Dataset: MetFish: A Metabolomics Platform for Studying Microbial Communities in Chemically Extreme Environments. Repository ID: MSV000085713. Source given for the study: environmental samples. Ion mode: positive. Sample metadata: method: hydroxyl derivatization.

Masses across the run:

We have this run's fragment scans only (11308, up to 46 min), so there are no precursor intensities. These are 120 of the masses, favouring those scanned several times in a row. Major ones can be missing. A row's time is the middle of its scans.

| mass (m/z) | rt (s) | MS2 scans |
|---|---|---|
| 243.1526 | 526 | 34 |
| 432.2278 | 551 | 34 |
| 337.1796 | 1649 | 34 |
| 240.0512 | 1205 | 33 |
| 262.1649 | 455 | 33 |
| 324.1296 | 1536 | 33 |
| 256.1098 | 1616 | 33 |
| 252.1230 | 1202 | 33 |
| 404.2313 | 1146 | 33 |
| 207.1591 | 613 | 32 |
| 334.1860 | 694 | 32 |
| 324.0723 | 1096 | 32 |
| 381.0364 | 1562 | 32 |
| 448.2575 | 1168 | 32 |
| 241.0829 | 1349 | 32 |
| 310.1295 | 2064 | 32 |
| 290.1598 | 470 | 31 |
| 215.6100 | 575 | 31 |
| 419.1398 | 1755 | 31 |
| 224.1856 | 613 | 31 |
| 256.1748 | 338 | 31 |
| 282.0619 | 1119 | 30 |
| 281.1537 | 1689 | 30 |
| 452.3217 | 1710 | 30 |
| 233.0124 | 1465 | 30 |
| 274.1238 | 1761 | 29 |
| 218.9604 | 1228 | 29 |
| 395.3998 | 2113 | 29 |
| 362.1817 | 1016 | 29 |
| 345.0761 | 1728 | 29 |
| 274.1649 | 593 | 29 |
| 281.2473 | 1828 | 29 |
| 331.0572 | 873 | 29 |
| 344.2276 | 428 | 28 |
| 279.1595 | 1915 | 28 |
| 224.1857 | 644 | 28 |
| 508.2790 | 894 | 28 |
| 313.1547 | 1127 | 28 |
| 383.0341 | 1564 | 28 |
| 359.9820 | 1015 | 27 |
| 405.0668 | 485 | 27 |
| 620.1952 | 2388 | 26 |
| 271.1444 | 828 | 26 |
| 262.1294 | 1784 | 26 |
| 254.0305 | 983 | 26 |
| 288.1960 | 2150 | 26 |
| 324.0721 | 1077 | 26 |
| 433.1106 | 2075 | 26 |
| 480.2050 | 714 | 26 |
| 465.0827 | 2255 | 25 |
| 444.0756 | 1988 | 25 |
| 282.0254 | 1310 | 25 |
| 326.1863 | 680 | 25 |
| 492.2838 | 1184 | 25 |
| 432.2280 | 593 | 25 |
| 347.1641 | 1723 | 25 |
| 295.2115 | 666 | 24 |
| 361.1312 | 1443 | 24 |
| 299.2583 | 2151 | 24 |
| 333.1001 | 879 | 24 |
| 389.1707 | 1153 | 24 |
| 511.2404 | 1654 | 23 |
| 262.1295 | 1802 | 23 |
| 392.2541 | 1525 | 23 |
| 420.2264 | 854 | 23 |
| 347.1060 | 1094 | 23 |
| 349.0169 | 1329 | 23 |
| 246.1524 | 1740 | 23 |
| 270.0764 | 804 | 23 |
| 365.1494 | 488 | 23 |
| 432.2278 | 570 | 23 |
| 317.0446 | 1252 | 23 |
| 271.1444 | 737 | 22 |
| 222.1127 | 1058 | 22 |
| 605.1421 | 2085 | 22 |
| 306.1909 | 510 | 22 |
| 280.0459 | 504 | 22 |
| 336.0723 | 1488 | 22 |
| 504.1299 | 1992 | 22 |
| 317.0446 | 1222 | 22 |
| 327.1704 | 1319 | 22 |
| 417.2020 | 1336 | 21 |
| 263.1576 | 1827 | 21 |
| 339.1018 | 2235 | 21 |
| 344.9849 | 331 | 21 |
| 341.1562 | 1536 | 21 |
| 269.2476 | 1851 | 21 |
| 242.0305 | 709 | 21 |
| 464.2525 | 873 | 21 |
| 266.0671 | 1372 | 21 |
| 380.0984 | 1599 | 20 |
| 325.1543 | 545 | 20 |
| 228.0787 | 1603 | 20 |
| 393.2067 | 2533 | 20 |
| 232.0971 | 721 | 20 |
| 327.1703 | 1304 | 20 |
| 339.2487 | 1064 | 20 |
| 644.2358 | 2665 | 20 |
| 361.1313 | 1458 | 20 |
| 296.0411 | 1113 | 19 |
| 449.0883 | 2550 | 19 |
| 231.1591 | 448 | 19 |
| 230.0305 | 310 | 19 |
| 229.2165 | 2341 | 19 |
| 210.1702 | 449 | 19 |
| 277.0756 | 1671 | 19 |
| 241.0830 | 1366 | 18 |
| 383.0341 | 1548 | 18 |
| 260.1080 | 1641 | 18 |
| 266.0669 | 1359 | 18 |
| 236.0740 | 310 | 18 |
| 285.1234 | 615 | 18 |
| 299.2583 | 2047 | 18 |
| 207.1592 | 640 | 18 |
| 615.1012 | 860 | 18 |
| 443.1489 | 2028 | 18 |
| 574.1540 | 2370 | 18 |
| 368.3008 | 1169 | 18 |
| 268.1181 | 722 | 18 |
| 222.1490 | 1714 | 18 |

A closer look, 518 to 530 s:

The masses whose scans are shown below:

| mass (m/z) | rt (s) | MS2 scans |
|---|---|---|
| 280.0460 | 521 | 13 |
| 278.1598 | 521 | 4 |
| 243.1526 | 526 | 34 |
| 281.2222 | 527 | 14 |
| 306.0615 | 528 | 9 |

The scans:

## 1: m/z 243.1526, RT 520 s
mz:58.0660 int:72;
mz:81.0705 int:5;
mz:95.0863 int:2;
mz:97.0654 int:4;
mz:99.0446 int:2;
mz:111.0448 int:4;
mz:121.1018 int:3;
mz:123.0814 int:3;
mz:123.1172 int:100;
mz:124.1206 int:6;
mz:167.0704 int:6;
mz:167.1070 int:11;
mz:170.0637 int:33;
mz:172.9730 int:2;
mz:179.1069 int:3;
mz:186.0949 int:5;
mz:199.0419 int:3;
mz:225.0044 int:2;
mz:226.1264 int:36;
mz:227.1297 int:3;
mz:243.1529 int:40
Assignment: Ion C12H23N2OS+, likely [M+H]+ of C12H22N2OS; structure open.
Peak assignments: 243.1529 C12H23N2OS+ precursor; 226.1264 C12H20NOS+ (NH3 lost); 186.0949 C9H16NOS+ (C3H7N lost); 170.0637 C8H12NOS+ (C4H11N lost); 123.1172 C9H15+ (C3H8N2OS lost); 97.0654 C6H9O+ (C6H14N2S lost); 81.0705 C6H9+ (C6H14N2OS lost); 58.0660 C3H8N+ (C9H15NOS lost)

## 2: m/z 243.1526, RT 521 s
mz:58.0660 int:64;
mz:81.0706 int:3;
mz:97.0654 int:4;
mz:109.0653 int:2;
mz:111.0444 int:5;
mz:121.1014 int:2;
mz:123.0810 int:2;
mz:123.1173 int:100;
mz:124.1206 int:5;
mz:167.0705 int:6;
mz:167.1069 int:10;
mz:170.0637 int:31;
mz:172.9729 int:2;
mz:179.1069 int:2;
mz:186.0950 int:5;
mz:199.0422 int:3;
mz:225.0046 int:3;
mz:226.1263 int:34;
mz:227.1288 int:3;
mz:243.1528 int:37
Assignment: Ion C12H23N2OS+, likely [M+H]+ of C12H22N2OS; structure open.
Peak assignments: 243.1528 C12H23N2OS+ precursor; 226.1263 C12H20NOS+ (NH3 lost); 186.0950 C9H16NOS+ (C3H7N lost); 170.0637 C8H12NOS+ (C4H11N lost); 123.1173 C9H15+ (C3H8N2OS lost); 58.0660 C3H8N+ (C9H15NOS lost)

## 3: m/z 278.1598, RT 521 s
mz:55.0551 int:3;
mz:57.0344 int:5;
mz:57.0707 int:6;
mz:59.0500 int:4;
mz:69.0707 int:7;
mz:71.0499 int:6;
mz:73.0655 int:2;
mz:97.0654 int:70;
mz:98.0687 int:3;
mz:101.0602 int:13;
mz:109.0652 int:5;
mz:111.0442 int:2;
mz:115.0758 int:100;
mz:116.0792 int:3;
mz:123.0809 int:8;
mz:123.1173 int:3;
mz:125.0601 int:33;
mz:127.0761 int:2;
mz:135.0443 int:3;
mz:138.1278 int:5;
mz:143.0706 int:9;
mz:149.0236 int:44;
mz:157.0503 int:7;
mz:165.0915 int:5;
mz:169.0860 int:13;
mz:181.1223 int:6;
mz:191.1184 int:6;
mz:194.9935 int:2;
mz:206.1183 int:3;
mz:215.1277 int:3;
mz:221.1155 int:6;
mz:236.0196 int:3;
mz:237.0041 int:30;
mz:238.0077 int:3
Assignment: Ion C12H24NO6+, likely [M+NH4]+ of C12H20O6; structure open.
Peak assignments: 181.1223 C11H17O2+; 169.0860 C9H13O3+; 165.0915 C10H13O2+; 149.0236 C8H5O3+; 143.0706 C7H11O3+ (C5H13NO3 lost); 125.0601 C7H9O2+; 123.0809 C8H11O+; 115.0758 C6H11O2+ (C6H13NO4 lost); 109.0652 C7H9O+; 101.0602 C5H9O2+ (C7H15NO4 lost); 97.0654 C6H9O+ (C6H15NO5 lost); 71.0499 C4H7O+; 69.0707 C5H9+; 57.0707 C4H9+; 57.0344 C3H5O+

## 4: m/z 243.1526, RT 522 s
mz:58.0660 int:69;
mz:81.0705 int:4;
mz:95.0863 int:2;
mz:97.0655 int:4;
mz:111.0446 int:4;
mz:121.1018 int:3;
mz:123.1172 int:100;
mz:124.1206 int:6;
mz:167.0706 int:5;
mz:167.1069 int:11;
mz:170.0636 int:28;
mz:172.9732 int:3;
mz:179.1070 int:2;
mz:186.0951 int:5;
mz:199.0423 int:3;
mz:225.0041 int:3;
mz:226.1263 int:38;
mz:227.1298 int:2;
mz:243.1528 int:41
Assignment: Ion C12H23N2OS+, likely [M+H]+ of C12H22N2OS; structure open.
Peak assignments: 243.1528 C12H23N2OS+ precursor; 226.1263 C12H20NOS+ (NH3 lost); 186.0951 C9H16NOS+ (C3H7N lost); 170.0636 C8H12NOS+ (C4H11N lost); 123.1172 C9H15+ (C3H8N2OS lost); 58.0660 C3H8N+ (C9H15NOS lost)

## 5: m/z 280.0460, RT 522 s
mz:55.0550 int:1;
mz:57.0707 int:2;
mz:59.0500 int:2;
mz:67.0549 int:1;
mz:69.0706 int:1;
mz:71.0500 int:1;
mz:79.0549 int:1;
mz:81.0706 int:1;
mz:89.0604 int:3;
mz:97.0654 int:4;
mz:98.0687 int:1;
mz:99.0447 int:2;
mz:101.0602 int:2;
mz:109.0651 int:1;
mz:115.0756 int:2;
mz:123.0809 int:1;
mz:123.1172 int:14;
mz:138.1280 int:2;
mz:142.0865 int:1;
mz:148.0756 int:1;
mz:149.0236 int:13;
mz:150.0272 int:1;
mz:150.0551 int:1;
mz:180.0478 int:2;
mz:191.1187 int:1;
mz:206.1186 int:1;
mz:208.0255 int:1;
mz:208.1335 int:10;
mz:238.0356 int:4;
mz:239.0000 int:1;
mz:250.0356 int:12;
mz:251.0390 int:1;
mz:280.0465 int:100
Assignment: Tentative composition C13H14NO2S2+. This spectrum alone may not be enough to confirm it.

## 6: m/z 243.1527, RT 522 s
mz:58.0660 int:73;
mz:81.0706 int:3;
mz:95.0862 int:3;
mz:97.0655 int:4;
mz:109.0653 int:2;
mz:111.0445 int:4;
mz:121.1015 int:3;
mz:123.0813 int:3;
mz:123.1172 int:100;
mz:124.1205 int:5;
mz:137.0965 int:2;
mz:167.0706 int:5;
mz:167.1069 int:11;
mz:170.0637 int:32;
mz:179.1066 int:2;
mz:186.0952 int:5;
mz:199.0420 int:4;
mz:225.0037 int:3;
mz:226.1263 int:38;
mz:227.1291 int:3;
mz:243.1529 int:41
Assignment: Ion C12H23N2OS+, likely [M+H]+ of C12H22N2OS; structure open.
Peak assignments: 243.1529 C12H23N2OS+ precursor; 226.1263 C12H20NOS+ (NH3 lost); 186.0952 C9H16NOS+ (C3H7N lost); 170.0637 C8H12NOS+ (C4H11N lost); 123.1172 C9H15+ (C3H8N2OS lost); 58.0660 C3H8N+ (C9H15NOS lost)

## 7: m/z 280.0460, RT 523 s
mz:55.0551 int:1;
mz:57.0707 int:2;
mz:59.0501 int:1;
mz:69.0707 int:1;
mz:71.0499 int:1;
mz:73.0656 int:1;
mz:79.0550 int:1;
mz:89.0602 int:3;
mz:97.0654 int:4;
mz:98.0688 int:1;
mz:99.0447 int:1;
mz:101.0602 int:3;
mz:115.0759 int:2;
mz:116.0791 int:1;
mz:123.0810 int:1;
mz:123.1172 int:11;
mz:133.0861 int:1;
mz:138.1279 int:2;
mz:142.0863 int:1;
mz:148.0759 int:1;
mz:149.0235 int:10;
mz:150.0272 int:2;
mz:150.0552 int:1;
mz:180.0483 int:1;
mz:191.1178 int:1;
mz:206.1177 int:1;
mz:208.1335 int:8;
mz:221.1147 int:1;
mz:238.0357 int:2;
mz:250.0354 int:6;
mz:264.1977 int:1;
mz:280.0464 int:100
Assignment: Neutral losses: CH2O to 250.0354, C2H2O to 238.0357. Small ions: 150.0552 C8H8NO2+, 149.0235 C8H5O3+, 99.0447 C5H7O2+, 79.0550 C6H7+, 73.0656 C4H9O+, 71.0499 C4H7O+, 69.0707 C5H9+. Commonly read as 149.0235 (phthalate), though other structures fit.

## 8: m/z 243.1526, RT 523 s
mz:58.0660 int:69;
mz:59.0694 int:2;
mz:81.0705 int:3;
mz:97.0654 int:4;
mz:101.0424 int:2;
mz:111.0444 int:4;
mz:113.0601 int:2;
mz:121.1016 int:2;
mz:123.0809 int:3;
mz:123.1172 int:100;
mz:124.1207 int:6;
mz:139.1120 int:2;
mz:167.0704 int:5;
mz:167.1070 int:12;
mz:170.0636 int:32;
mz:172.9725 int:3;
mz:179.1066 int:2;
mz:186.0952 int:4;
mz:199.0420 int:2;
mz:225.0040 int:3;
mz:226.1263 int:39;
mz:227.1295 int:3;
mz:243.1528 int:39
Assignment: Ion C12H23N2OS+, likely [M+H]+ of C12H22N2OS; structure open.
Peak assignments: 243.1528 C12H23N2OS+ precursor; 226.1263 C12H20NOS+ (NH3 lost); 186.0952 C9H16NOS+ (C3H7N lost); 170.0636 C8H12NOS+ (C4H11N lost); 123.1172 C9H15+ (C3H8N2OS lost); 97.0654 C6H9O+ (C6H14N2S lost); 58.0660 C3H8N+ (C9H15NOS lost)

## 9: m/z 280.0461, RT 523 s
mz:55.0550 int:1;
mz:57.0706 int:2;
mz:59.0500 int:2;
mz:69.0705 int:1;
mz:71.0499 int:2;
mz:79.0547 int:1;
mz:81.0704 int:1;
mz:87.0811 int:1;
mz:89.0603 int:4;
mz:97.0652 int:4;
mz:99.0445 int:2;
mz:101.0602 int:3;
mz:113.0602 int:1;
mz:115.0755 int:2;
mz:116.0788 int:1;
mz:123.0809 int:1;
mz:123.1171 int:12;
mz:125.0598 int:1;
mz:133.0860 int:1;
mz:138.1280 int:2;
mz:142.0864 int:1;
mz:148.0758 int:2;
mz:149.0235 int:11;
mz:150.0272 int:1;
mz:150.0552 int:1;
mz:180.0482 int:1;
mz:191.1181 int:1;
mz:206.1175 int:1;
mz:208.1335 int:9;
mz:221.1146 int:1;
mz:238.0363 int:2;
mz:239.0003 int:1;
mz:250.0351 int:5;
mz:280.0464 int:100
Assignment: Tentative composition C13H14NO2S2+. This spectrum alone may not be enough to confirm it.

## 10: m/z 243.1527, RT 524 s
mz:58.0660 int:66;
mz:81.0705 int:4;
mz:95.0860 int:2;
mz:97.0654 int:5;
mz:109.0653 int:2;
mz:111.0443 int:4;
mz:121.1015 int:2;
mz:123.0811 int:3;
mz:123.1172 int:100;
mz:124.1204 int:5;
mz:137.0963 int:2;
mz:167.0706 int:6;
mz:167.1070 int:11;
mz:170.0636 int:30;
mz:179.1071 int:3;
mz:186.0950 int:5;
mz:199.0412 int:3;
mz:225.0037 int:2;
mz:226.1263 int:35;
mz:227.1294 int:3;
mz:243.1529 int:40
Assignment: Ion C12H23N2OS+, likely [M+H]+ of C12H22N2OS; structure open.
Peak assignments: 243.1529 C12H23N2OS+ precursor; 226.1263 C12H20NOS+ (NH3 lost); 186.0950 C9H16NOS+ (C3H7N lost); 170.0636 C8H12NOS+ (C4H11N lost); 123.1172 C9H15+ (C3H8N2OS lost); 97.0654 C6H9O+ (C6H14N2S lost); 58.0660 C3H8N+ (C9H15NOS lost)

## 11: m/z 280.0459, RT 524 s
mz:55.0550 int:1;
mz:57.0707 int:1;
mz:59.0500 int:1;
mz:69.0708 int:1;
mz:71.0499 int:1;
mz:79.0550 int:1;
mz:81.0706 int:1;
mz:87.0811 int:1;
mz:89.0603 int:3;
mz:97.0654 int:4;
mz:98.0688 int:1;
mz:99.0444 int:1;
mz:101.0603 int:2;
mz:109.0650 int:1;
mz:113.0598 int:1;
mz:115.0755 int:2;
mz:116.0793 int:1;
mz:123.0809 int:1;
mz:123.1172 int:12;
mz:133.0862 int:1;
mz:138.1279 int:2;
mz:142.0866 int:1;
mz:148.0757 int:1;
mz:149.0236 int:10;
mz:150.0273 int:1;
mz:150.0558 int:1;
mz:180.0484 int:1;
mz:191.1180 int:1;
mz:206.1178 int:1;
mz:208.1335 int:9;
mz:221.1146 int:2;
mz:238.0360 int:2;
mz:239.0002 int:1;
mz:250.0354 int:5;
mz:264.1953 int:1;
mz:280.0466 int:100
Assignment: Neutral losses: CH2O to 250.0354, C2H2O to 238.0360. Small ions: 149.0236 C8H5O3+, 99.0444 C5H7O2+, 71.0499 C4H7O+. Commonly read as 149.0236 (phthalate), though other structures fit.

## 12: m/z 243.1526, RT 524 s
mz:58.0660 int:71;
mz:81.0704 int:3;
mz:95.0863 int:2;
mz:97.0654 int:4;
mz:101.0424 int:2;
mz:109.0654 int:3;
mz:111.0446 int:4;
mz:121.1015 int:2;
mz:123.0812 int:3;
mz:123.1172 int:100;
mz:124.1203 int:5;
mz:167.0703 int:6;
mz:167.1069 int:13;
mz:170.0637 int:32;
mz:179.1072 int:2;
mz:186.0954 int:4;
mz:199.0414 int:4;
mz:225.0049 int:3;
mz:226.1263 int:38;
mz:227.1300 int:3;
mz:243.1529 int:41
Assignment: Ion C12H23N2OS+, likely [M+H]+ of C12H22N2OS; structure open.
Peak assignments: 243.1529 C12H23N2OS+ precursor; 226.1263 C12H20NOS+ (NH3 lost); 186.0954 C9H16NOS+ (C3H7N lost); 170.0637 C8H12NOS+ (C4H11N lost); 123.1172 C9H15+ (C3H8N2OS lost); 58.0660 C3H8N+ (C9H15NOS lost)

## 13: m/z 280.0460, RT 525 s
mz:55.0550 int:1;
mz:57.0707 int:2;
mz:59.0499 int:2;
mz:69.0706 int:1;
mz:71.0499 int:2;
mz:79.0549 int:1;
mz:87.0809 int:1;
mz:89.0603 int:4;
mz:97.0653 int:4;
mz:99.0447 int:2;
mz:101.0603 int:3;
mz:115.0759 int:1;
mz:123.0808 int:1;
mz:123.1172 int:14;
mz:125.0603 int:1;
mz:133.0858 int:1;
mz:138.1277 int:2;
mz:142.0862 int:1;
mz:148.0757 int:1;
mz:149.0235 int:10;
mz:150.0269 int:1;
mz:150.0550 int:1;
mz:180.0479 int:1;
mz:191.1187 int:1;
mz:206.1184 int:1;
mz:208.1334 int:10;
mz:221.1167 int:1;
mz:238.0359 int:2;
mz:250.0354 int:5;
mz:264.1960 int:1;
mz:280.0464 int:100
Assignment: Tentative composition C13H14NO2S2+. This spectrum alone may not be enough to confirm it.

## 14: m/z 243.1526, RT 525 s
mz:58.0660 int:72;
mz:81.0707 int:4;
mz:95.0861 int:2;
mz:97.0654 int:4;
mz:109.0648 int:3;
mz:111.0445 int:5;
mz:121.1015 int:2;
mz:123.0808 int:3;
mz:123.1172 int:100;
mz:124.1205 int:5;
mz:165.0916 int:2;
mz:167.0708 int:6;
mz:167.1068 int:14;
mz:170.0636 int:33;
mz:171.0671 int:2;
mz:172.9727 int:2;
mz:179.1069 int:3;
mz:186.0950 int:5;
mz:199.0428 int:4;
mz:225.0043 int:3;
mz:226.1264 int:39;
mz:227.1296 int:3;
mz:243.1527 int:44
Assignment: Ion C12H23N2OS+, likely [M+H]+ of C12H22N2OS; structure open.
Peak assignments: 243.1527 C12H23N2OS+ precursor; 226.1264 C12H20NOS+ (NH3 lost); 186.0950 C9H16NOS+ (C3H7N lost); 170.0636 C8H12NOS+ (C4H11N lost); 123.1172 C9H15+ (C3H8N2OS lost); 97.0654 C6H9O+ (C6H14N2S lost); 58.0660 C3H8N+ (C9H15NOS lost)

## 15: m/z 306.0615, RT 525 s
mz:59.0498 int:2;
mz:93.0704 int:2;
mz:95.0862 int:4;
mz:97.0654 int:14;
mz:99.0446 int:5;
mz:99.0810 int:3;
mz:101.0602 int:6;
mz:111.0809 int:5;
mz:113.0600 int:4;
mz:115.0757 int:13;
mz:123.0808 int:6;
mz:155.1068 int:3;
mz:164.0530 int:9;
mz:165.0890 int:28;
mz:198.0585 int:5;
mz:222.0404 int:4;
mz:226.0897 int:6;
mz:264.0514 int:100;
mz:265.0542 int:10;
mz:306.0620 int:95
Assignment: Neutral losses: C2H2O to 264.0514. Small ions: 101.0602 C5H9O2+, 97.0654 C6H9O+. Candidate ion formulas, none certain: C14H12NO7+ 0.27.

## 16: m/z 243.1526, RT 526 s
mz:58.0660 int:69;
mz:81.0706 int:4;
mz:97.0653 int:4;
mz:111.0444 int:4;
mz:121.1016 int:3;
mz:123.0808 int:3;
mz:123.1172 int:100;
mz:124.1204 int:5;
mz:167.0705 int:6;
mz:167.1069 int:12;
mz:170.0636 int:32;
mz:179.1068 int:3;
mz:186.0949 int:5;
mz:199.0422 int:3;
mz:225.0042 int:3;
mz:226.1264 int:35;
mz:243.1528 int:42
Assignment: Ion C12H23N2OS+, likely [M+H]+ of C12H22N2OS; structure open.
Peak assignments: 243.1528 C12H23N2OS+ precursor; 226.1264 C12H20NOS+ (NH3 lost); 186.0949 C9H16NOS+ (C3H7N lost); 170.0636 C8H12NOS+ (C4H11N lost); 123.1172 C9H15+ (C3H8N2OS lost); 97.0653 C6H9O+ (C6H14N2S lost); 58.0660 C3H8N+ (C9H15NOS lost)

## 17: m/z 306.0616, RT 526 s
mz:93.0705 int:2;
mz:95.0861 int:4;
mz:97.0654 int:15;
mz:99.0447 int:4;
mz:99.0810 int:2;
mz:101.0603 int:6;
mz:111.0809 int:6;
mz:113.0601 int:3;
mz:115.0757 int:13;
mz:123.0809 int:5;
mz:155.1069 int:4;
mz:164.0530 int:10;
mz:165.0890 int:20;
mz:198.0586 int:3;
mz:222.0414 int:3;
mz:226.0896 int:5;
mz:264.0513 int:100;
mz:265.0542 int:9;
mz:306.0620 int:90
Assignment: Neutral losses: C2H2O to 264.0513. Small ions: 101.0603 C5H9O2+, 97.0654 C6H9O+. Candidate ion formulas, none certain: C14H12NO7+ 0.19.

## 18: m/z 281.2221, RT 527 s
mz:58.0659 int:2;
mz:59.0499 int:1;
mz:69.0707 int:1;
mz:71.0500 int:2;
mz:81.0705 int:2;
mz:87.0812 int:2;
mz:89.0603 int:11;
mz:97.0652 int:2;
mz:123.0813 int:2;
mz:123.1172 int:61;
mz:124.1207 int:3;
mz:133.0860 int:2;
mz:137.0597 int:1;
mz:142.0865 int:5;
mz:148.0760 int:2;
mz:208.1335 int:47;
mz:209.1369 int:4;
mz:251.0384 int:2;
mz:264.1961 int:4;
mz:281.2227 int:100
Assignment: Ion formula C16H29N2O2+; adduct and structure open.
Peak assignments: 281.2227 C16H29N2O2+ precursor; 264.1961 C16H26NO2+ (NH3 lost); 208.1335 C12H18NO2+ (C4H11N lost); 142.0865 C7H12NO2+ (C9H17N lost); 123.1172 C9H15+ (C7H14N2O2 lost)
Ranked candidates for C16H28N2O2 [M+H]+: 0.14 CC(C)C1CC(=O)N(C2CC(C)(C)NC(C)(C)C2)C1=O; 0.08 CCCC1CC(=O)N(C2CC(C)(C)NC(C)(C)C2)C1=O; 0.78 something else

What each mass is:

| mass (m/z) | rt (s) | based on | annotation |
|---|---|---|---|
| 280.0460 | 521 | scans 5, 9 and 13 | tentatively C13H14NO2S2+ |
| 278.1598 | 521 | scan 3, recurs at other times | probably C12H20O6 [M+NH4]+ (perhaps background, or a peak's tail) |
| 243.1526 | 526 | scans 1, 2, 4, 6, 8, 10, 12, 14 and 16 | probably C12H22N2OS [M+H]+ |
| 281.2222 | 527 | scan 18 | C16H29N2O2+ |
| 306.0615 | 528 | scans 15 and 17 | no label |